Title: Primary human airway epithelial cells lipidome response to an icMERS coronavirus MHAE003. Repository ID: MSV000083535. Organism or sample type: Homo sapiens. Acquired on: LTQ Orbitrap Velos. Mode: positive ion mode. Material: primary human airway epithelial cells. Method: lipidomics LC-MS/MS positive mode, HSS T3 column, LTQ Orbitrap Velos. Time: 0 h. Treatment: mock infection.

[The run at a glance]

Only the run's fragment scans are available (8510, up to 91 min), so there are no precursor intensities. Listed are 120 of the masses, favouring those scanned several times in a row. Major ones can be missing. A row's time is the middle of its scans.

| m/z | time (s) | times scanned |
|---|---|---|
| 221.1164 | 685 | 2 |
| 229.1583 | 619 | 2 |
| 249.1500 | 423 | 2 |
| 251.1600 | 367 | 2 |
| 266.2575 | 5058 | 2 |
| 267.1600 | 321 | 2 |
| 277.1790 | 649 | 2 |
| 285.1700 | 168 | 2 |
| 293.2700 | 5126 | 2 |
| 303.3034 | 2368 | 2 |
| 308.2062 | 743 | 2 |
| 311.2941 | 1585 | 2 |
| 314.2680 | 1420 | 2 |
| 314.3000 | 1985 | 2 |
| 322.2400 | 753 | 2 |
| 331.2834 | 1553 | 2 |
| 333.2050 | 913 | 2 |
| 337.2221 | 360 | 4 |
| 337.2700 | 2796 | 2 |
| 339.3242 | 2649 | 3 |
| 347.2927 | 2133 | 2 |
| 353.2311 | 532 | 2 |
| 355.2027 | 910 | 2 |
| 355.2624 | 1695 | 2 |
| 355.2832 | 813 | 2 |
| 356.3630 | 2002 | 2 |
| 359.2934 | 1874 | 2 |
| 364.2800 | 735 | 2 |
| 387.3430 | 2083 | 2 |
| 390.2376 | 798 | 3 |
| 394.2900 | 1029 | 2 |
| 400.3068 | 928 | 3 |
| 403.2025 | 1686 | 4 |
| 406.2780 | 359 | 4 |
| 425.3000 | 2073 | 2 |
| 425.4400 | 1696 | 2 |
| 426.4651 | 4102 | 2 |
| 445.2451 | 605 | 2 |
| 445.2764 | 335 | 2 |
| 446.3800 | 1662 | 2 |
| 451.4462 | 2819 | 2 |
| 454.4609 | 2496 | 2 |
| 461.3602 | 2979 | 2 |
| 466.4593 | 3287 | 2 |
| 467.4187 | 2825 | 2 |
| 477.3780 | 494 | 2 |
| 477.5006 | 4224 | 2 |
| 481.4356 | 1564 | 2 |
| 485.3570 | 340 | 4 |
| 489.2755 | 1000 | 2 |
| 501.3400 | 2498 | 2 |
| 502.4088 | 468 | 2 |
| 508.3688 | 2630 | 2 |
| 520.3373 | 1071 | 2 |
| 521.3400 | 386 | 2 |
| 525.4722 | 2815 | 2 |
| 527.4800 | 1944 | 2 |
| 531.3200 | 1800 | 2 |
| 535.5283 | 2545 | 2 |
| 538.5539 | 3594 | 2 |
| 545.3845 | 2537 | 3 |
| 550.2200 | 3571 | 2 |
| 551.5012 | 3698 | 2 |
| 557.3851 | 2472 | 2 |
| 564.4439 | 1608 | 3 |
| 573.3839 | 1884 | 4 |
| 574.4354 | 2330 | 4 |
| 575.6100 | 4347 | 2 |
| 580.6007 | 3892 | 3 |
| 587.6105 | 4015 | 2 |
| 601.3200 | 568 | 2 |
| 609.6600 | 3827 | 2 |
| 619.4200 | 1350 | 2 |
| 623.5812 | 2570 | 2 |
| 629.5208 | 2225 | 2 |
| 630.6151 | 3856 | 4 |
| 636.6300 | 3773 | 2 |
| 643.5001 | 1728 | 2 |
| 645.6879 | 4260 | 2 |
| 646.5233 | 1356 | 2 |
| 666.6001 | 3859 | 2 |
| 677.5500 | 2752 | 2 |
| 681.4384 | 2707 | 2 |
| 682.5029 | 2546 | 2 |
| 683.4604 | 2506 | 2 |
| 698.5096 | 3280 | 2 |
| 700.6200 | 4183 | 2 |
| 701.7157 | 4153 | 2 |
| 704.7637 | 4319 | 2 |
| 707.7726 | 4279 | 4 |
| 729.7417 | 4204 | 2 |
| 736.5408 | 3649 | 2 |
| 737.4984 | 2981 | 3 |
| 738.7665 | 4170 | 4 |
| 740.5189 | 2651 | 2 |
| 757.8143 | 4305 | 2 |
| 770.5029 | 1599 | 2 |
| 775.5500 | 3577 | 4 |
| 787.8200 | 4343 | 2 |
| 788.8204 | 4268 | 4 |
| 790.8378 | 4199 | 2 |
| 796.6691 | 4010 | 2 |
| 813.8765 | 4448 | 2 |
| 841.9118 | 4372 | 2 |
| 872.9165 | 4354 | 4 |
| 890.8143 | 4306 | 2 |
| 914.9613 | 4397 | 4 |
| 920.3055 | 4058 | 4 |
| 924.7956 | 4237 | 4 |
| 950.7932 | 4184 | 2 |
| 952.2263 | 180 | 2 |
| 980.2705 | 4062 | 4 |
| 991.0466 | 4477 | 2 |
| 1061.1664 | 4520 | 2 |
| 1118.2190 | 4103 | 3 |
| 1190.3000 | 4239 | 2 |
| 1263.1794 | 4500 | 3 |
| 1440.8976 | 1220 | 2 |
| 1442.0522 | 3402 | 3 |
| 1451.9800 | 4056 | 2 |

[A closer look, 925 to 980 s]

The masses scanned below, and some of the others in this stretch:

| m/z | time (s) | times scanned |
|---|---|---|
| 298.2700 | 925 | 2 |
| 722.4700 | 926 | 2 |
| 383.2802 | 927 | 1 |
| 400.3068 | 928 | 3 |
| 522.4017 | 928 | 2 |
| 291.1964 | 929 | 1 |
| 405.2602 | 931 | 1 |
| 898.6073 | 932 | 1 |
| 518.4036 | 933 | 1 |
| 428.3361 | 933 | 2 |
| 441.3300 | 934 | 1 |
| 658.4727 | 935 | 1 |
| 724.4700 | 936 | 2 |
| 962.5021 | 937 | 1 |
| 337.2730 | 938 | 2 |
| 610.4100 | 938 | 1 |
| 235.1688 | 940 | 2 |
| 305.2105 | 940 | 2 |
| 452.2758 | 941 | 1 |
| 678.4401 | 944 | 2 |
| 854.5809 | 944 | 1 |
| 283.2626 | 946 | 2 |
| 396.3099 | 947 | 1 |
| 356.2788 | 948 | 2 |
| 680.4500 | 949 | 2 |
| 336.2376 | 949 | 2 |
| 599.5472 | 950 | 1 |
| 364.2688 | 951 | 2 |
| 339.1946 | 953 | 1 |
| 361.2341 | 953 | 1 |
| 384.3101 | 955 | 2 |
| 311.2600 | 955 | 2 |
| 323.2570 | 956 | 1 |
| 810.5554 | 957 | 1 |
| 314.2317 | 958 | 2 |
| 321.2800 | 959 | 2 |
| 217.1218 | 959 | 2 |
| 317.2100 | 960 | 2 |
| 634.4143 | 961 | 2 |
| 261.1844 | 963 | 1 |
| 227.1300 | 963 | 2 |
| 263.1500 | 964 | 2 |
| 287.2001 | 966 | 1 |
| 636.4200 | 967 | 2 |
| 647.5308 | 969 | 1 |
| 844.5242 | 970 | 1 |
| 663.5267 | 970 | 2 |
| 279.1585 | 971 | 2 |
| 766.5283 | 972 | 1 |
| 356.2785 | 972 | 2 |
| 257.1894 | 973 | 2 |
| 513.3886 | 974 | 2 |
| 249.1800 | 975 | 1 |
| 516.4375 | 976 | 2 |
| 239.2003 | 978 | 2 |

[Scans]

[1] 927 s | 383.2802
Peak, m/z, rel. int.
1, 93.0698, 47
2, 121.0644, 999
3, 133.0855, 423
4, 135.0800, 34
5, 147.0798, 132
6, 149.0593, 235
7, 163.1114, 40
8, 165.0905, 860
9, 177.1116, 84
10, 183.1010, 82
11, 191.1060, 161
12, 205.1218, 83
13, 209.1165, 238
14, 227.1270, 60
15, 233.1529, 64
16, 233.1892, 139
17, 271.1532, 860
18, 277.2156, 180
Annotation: [M+H]+ of C22H38O5, probably Triton X-45(n=4), CC(C)(C)CC(C)(C)c1ccc(OCCOCCOCCOCCO)cc1. (p = 0.75). Class: Benzene and substituted derivatives.
Ranked candidates for C22H38O5 [M+H]+:
  Triton X-45(n=4), CC(C)(C)CC(C)(C)c1ccc(OCCOCCOCCOCCO)cc1 (75%)
  something else (25%)
Peak formulas, by exact mass:
  m/z 277.2156 C18H29O2+ (piece *CCOCCOc1ccc(C(C)(C)CC(C)(C)C)cc1)
  m/z 271.1532 C14H23O5+ (piece *c1ccc(OCCOCCOCCOCCO)cc1)
  m/z 233.1892 C16H25O+ (piece *CCOc1ccc(C(C)(C)CC(C)(C)C)cc1)
  m/z 227.1270 C12H19O4+
  m/z 209.1165 C12H17O3+
  m/z 205.1218 C13H17O2+
  m/z 191.1060 C12H15O2+
  m/z 183.1010 C10H15O3+
  m/z 165.0905 C10H13O2+
  m/z 163.1114 C11H15O+
  m/z 149.0593 C9H9O2+
  m/z 147.0798 C10H11O+
  m/z 121.0644 C8H9O+
  m/z 93.0698 C7H9+

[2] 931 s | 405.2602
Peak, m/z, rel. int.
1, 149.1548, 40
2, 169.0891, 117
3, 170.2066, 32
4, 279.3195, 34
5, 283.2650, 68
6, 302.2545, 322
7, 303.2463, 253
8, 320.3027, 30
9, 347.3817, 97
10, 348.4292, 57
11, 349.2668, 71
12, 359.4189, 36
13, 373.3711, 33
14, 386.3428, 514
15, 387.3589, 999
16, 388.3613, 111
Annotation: Comes out with scan 1, and together they fit one molecule, C22H38O5, as [M+H]+ there and [M+Na]+ here. That would make the ion C22H38NaO5+.

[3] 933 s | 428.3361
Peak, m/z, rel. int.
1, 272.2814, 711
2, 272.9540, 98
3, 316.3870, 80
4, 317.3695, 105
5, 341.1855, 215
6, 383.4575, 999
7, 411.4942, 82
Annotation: The ion is C24H46NO5+. A better scan would help confirm this. Some main peaks are unassigned, so the spectrum may be mixed.

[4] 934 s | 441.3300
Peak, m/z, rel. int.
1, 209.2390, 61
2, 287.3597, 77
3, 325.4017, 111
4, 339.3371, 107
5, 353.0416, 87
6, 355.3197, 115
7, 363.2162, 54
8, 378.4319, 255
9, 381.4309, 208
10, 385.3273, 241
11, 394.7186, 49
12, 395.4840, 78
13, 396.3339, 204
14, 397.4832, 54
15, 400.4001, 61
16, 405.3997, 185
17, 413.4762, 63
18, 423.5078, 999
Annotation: The ion is C24H45N2O5+. This ion alone may not settle the call. Some main peaks are unassigned, so the spectrum may be mixed.

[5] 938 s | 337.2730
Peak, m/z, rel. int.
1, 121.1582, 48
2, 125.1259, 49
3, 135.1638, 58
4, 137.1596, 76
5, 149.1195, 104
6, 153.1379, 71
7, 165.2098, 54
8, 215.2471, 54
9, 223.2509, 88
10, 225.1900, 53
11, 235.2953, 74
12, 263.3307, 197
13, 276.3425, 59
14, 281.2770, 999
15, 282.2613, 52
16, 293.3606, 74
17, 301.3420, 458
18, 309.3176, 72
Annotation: The ion is C21H37O3+. A better scan would help confirm this. Some main peaks are unassigned, so the spectrum may be mixed.

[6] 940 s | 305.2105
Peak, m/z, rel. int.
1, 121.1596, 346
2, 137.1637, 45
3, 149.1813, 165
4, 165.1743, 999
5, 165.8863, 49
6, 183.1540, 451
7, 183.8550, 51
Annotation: The ion is C19H29O3+. A better scan would help confirm this. Some main peaks are unassigned, so the spectrum may be mixed.

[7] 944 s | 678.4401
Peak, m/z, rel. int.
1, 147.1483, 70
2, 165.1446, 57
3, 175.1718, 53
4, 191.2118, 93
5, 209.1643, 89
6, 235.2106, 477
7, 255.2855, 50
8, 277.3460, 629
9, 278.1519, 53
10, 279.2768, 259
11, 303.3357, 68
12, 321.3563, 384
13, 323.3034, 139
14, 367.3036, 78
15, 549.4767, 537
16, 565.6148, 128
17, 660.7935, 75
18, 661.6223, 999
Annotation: The ion is C34H64NO12+. A better scan would help confirm this. Some main peaks are unassigned, so the spectrum may be mixed.

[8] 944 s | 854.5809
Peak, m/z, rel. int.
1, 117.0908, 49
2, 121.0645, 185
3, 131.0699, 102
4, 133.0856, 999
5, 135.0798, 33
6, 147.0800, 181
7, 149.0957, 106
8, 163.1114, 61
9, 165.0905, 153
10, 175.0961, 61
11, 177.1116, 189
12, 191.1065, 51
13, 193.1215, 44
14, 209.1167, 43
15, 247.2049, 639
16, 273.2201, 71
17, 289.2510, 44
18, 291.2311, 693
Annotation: Tentatively CCCCCCCCCc1ccc(OCCOCCOCCOCCOCCOCCOCCOCCOCCOCCOCCOCCOCCOCCO)cc1 or a related isomer (C43H80O15, [M+NH4]+). (p = 0.52). Class: Phenol ethers.
Ranked candidates for C43H80O15 [M+NH4]+:
  CCCCCCCCCc1ccc(OCCOCCOCCOCCOCCOCCOCCOCCOCCOCCOCCOCCOCCOCCO)cc1 (23%)
  CCC(C)CCC(CC)c1ccc(OCCOCCOCCOCCOCCOCCOCCOCCOCCOCCOCCOCCOCCOCCO)cc1 (4%)
  CCCCCCC(C)(C)c1ccc(OCCOCCOCCOCCOCCOCCOCCOCCOCCOCCOCCOCCOCCOCCO)cc1 (3%)
  something else (70%)
Peak formulas, by exact mass:
  m/z 291.2311 C19H31O2+
  m/z 289.2510 C20H33O+
  m/z 273.2201 C19H29O+
  m/z 247.2049 C17H27O+
  m/z 209.1167 C12H17O3+
  m/z 193.1215 C12H17O2+
  m/z 191.1065 C12H15O2+
  m/z 177.1116 C8H17O4+
  m/z 175.0961 C8H15O4+
  m/z 165.0905 C10H13O2+
  m/z 163.1114 C11H15O+
  m/z 149.0957 C10H13O+
  m/z 147.0800 C10H11O+
  m/z 133.0856 C6H13O3+
  m/z 131.0699 C6H11O3+
  m/z 121.0645 C8H9O+
  m/z 117.0908 C6H13O2+

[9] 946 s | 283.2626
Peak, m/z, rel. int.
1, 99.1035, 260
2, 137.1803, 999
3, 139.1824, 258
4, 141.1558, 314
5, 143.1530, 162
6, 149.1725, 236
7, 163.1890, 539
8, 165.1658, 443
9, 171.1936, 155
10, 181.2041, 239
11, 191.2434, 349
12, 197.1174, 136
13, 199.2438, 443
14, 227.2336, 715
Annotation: Best ion formula, uncertain: C18H35O2+. Some main peaks are unassigned, so the spectrum may be mixed.

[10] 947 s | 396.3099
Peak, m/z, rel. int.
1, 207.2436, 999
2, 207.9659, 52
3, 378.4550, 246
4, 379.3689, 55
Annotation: Best ion formula, uncertain: C23H42NO4+. Some main peaks are unassigned, so the spectrum may be mixed.

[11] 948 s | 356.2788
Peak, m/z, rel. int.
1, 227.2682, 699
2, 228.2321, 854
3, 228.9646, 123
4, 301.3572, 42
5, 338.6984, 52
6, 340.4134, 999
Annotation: Best ion formula, uncertain: C20H38NO4+. A better scan would help confirm this. Some main peaks are unassigned, so the spectrum may be mixed.

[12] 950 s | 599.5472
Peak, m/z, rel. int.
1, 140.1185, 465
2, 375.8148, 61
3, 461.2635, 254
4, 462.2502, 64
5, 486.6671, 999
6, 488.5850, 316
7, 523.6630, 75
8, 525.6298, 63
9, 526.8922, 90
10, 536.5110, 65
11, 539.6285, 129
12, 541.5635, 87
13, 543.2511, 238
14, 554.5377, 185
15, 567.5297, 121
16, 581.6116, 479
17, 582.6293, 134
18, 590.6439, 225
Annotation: Best ion formula, uncertain: C35H67N8+. A better scan would help confirm this.

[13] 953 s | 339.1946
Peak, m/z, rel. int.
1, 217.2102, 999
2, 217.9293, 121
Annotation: Best ion formula, uncertain: C22H27O3+. Some main peaks are unassigned, so the spectrum may be mixed.

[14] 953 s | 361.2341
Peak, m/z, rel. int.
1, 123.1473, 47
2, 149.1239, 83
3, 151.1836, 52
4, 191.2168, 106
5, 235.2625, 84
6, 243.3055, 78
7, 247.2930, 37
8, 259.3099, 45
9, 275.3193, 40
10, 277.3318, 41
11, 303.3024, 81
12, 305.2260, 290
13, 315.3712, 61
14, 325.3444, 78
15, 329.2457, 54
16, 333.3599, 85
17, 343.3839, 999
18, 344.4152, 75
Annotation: Best ion formula, uncertain: C20H34NaO4+. This ion alone may not settle the call. Some main peaks are unassigned, so the spectrum may be mixed.

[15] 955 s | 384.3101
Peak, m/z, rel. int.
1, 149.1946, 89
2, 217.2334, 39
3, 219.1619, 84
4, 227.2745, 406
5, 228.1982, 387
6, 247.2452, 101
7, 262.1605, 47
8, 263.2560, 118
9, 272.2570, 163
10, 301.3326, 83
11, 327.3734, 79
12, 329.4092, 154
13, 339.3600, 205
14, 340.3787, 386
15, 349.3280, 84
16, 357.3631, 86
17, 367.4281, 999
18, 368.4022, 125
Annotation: Best ion formula, uncertain: C22H42NO4+. A better scan would help confirm this. Some main peaks are unassigned, so the spectrum may be mixed.

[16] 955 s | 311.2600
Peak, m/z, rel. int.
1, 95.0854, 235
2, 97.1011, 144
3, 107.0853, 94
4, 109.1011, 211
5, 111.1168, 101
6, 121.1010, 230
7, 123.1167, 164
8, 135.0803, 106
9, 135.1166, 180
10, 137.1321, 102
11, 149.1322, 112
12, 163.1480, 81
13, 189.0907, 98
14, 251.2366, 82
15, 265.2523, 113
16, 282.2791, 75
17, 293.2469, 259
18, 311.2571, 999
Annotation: Low-mass fragments fit 163.1480 C12H19+, 149.1322 C11H17+, 135.1166 C10H15+, 123.1167 C9H15+, 121.1010 C9H13+, 111.1168 C8H15+, 109.1011 C8H13+, 107.0853 C8H11+, 97.1011 C7H13+, 95.0854 C7H11+.

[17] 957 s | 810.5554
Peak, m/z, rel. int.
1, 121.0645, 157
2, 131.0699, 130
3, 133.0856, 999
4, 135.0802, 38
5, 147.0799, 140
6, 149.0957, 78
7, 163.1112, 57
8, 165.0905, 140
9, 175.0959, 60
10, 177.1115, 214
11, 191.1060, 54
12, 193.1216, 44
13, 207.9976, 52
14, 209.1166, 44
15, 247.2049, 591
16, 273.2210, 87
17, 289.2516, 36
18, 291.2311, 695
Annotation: Tentatively CCCCCCCCCc1ccc(OCCOCCOCCOCCOCCOCCOCCOCCOCCOCCOCCOCCOCCO)cc1 or a related isomer (C41H76O14, [M+NH4]+). (p = 0.53). Class: Phenol ethers.
Ranked candidates for C41H76O14 [M+NH4]+:
  CCCCCCCCCc1ccc(OCCOCCOCCOCCOCCOCCOCCOCCOCCOCCOCCOCCOCCO)cc1 (38%)
  CCC(C)CCC(CC)c1ccc(OCCOCCOCCOCCOCCOCCOCCOCCOCCOCCOCCOCCOCCO)cc1 (6%)
  CCCCCCC(C)(C)c1ccc(OCCOCCOCCOCCOCCOCCOCCOCCOCCOCCOCCOCCOCCO)cc1 (5%)
  CCCCCC(C)(CC)c1ccc(OCCOCCOCCOCCOCCOCCOCCOCCOCCOCCOCCOCCOCCO)cc1 (4%)
  something else (47%)
Peak formulas, by exact mass:
  m/z 291.2311 C19H31O2+
  m/z 273.2210 C19H29O+
  m/z 247.2049 C17H27O+
  m/z 209.1166 C12H17O3+
  m/z 193.1216 C12H17O2+
  m/z 191.1060 C12H15O2+
  m/z 177.1115 C8H17O4+
  m/z 175.0959 C8H15O4+
  m/z 165.0905 C10H13O2+
  m/z 163.1112 C11H15O+
  m/z 149.0957 C10H13O+
  m/z 147.0799 C10H11O+
  m/z 133.0856 C6H13O3+
  m/z 131.0699 C6H11O3+
  m/z 121.0645 C8H9O+

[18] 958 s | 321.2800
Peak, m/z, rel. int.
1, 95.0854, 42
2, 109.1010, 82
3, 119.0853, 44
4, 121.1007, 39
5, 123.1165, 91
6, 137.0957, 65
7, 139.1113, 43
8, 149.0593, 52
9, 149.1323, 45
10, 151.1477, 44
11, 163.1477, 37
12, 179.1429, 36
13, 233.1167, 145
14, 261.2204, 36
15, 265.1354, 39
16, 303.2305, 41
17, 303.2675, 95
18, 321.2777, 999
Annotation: Likely formula C21H36O2 ([M+H]+, ion C21H37O2+). (p = 0.74).
Peak formulas, by exact mass:
  m/z 321.2777 precursor
  m/z 303.2675 C21H35O+ loss of H2O
  m/z 261.2204 C18H29O+ loss of C3H8O
  m/z 179.1429 C12H19O+
  m/z 163.1477 C12H19+
  m/z 151.1477 C11H19+
  m/z 149.1323 C11H17+
  m/z 139.1113 C9H15O+
  m/z 137.0957 C9H13O+
  m/z 123.1165 C9H15+
  m/z 121.1007 C9H13+
  m/z 119.0853 C9H11+
  m/z 109.1010 C8H13+
  m/z 95.0854 C7H11+

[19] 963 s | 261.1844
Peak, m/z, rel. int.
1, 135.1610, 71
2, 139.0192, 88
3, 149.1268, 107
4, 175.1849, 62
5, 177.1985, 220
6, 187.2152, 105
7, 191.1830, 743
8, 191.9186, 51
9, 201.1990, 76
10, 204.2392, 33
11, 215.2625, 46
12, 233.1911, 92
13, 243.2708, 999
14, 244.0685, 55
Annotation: The ion is C17H25O2+. A better scan would help confirm this. Some main peaks are unassigned, so the spectrum may be mixed.

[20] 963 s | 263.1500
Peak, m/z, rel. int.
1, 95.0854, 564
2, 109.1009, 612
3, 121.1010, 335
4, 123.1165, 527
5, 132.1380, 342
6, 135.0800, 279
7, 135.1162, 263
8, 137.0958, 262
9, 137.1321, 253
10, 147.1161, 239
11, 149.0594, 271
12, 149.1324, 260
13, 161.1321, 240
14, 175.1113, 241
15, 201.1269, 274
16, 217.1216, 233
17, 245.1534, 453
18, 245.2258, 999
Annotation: Low-mass fragments fit 161.1321 C12H17+, 147.1161 C11H15+, 137.1321 C10H17+, 135.1162 C10H15+, 132.1380 C7H18NO+, 123.1165 C9H15+, 121.1010 C9H13+, 109.1009 C8H13+, 95.0854 C7H11+.

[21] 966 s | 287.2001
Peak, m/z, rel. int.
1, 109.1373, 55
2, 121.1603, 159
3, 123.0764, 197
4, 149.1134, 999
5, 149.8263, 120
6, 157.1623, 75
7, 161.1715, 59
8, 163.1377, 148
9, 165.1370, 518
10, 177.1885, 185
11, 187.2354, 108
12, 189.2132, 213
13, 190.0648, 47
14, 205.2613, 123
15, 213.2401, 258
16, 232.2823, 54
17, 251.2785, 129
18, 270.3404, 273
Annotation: Best ion formula, uncertain: C19H27O2+. A better scan would help confirm this. Some main peaks are unassigned, so the spectrum may be mixed.

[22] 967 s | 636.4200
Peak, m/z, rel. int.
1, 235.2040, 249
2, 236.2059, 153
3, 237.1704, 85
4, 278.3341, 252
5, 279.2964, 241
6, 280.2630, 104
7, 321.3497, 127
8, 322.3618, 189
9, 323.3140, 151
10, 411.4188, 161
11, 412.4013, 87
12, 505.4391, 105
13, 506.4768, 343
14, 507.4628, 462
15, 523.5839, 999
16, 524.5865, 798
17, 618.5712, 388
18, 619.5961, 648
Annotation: Best ion formula, uncertain: C32H60NO11+. What was isolated is the M+2 isotope of that ion.

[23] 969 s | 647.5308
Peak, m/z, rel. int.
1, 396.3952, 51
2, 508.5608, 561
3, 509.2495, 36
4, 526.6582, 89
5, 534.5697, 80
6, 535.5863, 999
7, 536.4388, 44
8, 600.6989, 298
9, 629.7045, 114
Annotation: Reads as inorganic or metal-containing ion. A better scan would help confirm this. (p = 0.78)

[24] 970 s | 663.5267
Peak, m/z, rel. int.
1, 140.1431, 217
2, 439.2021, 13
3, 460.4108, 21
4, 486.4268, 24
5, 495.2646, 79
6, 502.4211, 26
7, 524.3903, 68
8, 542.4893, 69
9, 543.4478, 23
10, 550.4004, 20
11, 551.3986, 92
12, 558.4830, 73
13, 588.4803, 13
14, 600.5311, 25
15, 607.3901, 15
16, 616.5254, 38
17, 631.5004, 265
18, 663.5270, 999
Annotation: Losses from the precursor: CH4O to 631.5004. Low-mass fragments fit 140.1431 C9H18N+.

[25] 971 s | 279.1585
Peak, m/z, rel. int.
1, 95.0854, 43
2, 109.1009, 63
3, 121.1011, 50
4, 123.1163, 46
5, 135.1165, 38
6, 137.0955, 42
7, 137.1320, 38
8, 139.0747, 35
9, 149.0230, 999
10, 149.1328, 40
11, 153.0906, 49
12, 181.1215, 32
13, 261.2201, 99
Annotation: Likely formula C16H22O4 ([M+H]+, ion C16H23O4+). (p = 1.00). Class: Benzene and substituted derivatives.
Ranked candidates for C16H22O4 [M+H]+:
  Octyl hydrogen phthalate, CCCCCCCCOC(=O)c1ccccc1C(=O)O (16%)
  Dibutyl phthalate, CCCCOC(=O)c1ccccc1C(=O)OCCCC (13%)
  Diisobutyl phthalate, CC(C)COC(=O)c1ccccc1C(=O)OCC(C)C (11%)
  MEHP, CCCCC(CC)COC(=O)c1ccccc1C(=O)O (10%)
  something else (50%)
Peak formulas, by exact mass:
  m/z 153.0906 C9H13O2+
  m/z 149.1328 C11H17+
  m/z 149.0230 C8H5O3+
  m/z 137.0955 C9H13O+
  m/z 123.1163 C9H15+
  m/z 121.1011 C9H13+
  m/z 109.1009 C8H13+
  m/z 95.0854 C7H11+

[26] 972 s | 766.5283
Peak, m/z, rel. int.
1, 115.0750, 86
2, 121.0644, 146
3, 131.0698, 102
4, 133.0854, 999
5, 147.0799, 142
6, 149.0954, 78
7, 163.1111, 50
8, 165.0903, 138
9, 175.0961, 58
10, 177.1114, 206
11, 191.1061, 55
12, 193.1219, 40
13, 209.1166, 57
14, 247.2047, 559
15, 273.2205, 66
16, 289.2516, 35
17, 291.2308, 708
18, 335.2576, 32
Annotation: Tentatively CCCCCCCCCc1ccc(OCCOCCOCCOCCOCCOCCOCCOCCOCCOCCOCCOCCO)cc1 or a related isomer (C39H72O13, [M+NH4]+). (p = 0.53). Class: Phenol ethers.
Ranked candidates for C39H72O13 [M+NH4]+:
  CCCCCCCCCc1ccc(OCCOCCOCCOCCOCCOCCOCCOCCOCCOCCOCCOCCO)cc1 (36%)
  CCC(C)CCC(CC)c1ccc(OCCOCCOCCOCCOCCOCCOCCOCCOCCOCCOCCOCCO)cc1 (4%)
  CCCCCCC(C)(C)c1ccc(OCCOCCOCCOCCOCCOCCOCCOCCOCCOCCOCCOCCO)cc1 (3%)
  something else (57%)
Peak formulas, by exact mass:
  m/z 291.2308 C19H31O2+
  m/z 273.2205 C19H29O+
  m/z 247.2047 C17H27O+
  m/z 209.1166 C12H17O3+
  m/z 191.1061 C12H15O2+
  m/z 177.1114 C8H17O4+
  m/z 175.0961 C8H15O4+
  m/z 165.0903 C10H13O2+
  m/z 163.1111 C11H15O+
  m/z 149.0954 C10H13O+
  m/z 147.0799 C10H11O+
  m/z 133.0854 C6H13O3+
  m/z 131.0698 C6H11O3+
  m/z 121.0644 C8H9O+
  m/z 115.0750 C6H11O2+

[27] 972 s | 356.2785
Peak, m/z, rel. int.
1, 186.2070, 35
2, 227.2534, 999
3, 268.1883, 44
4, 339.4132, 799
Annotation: The ion is C20H38NO4+. A better scan would help confirm this. Some main peaks are unassigned, so the spectrum may be mixed.

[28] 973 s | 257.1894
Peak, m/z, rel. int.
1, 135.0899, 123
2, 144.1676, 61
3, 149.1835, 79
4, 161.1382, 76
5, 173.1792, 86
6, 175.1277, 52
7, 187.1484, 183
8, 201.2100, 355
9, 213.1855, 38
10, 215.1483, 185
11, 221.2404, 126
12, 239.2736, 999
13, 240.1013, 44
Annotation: The ion is C18H25O+. A better scan would help confirm this. Some main peaks are unassigned, so the spectrum may be mixed.

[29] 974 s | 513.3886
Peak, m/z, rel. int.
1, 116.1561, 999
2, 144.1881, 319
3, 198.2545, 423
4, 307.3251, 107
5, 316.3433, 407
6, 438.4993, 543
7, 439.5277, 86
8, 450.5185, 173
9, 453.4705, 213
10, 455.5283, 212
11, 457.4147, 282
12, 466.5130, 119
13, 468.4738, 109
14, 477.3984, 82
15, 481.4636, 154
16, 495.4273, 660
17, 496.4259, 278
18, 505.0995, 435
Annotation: The ion is C28H53N2O6+. A better scan would help confirm this. Some main peaks are unassigned, so the spectrum may be mixed.

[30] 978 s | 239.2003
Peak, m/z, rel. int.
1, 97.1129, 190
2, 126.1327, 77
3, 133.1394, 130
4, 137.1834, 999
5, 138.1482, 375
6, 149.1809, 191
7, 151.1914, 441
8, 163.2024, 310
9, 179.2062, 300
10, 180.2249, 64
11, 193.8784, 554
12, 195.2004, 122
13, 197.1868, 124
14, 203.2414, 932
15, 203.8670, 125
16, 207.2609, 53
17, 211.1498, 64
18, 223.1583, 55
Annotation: Best ion formula, uncertain: C15H27O2+. A better scan would help confirm this. Some main peaks are unassigned, so the spectrum may be mixed.

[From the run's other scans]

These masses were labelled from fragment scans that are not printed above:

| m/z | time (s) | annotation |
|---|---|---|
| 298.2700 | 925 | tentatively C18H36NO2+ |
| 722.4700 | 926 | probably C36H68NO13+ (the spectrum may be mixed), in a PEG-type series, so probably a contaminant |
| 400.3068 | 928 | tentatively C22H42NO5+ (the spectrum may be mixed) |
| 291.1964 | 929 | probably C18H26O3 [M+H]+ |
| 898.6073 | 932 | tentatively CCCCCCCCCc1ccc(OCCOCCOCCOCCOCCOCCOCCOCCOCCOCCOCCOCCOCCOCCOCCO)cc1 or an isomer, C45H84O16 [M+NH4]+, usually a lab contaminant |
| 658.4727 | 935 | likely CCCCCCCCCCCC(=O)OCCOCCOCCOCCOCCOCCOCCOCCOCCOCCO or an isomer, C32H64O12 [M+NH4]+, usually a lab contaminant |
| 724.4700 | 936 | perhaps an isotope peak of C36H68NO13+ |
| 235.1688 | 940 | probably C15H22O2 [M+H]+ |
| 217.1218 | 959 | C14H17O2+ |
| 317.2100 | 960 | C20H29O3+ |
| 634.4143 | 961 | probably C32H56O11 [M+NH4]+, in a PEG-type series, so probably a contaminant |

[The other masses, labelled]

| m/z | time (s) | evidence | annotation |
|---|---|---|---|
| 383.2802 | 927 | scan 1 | likely Triton X-45(n=4), C22H38O5 [M+H]+, usually a lab contaminant |
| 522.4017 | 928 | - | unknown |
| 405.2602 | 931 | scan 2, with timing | probably [M+Na]+ of the molecule that gives 383.2802 (likely Triton X-45(n=4)), usually a lab contaminant |
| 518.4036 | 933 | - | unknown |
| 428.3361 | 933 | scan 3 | probably C24H46NO5+ (the spectrum may be mixed) |
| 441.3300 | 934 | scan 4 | probably C24H45N2O5+ (the spectrum may be mixed) |
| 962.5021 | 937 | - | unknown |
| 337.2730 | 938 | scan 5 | probably C21H37O3+ (the spectrum may be mixed) |
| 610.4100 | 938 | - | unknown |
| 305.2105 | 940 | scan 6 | probably C19H29O3+ (the spectrum may be mixed) |
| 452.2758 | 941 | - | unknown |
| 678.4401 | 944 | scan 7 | probably C34H64NO12+ (the spectrum may be mixed), in a PEG-type series, so probably a contaminant |
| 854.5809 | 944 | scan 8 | tentatively CCCCCCCCCc1ccc(OCCOCCOCCOCCOCCOCCOCCOCCOCCOCCOCCOCCOCCOCCO)cc1 or an isomer, C43H80O15 [M+NH4]+, usually a lab contaminant |
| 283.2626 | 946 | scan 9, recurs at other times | tentatively C18H35O2+ (the spectrum may be mixed) (perhaps background, or a peak's tail) |
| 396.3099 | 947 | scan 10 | tentatively C23H42NO4+ (the spectrum may be mixed) |
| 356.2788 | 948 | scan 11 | tentatively C20H38NO4+ (the spectrum may be mixed) |
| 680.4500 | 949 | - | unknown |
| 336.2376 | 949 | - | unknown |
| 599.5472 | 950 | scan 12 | tentatively C35H67N8+ |
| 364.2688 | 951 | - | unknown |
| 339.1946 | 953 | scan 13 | tentatively C22H27O3+ (the spectrum may be mixed) |
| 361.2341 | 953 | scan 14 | tentatively C20H34NaO4+ (the spectrum may be mixed) |
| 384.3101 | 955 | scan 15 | tentatively C22H42NO4+ (the spectrum may be mixed) |
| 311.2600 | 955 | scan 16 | unknown |
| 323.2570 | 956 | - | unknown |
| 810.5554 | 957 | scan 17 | tentatively CCCCCCCCCc1ccc(OCCOCCOCCOCCOCCOCCOCCOCCOCCOCCOCCOCCOCCO)cc1 or an isomer, C41H76O14 [M+NH4]+, usually a lab contaminant |
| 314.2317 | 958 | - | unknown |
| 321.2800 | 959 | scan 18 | probably C21H36O2 [M+H]+ |
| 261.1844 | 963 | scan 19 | probably C17H25O2+ (the spectrum may be mixed) |
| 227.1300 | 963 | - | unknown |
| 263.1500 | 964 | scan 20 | unknown |
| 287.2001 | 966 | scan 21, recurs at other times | tentatively C19H27O2+ (the spectrum may be mixed) (perhaps background, or a peak's tail) |
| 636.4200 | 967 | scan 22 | perhaps an isotope peak of C32H60NO11+ |
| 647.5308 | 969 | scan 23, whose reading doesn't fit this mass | unknown |
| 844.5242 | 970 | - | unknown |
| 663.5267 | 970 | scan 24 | unknown |
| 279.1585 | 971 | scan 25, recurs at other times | probably C16H22O4 [M+H]+ (perhaps background, or a peak's tail) |
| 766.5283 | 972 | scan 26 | tentatively CCCCCCCCCc1ccc(OCCOCCOCCOCCOCCOCCOCCOCCOCCOCCOCCOCCO)cc1 or an isomer, C39H72O13 [M+NH4]+, usually a lab contaminant |
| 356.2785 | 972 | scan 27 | probably C20H38NO4+ (the spectrum may be mixed) |
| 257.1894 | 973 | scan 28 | probably C18H25O+ (the spectrum may be mixed) |
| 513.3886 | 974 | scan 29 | probably C28H53N2O6+ (the spectrum may be mixed) |
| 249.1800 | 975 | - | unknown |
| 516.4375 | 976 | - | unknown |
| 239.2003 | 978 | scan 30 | tentatively C15H27O2+ (the spectrum may be mixed) |

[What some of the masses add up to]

- At 927 s, 2 masses probably come from one molecule, likely Triton X-45(n=4) (C22H38O5), usually a lab contaminant: 383.2802 [M+H]+ and 405.2602 [M+Na]+.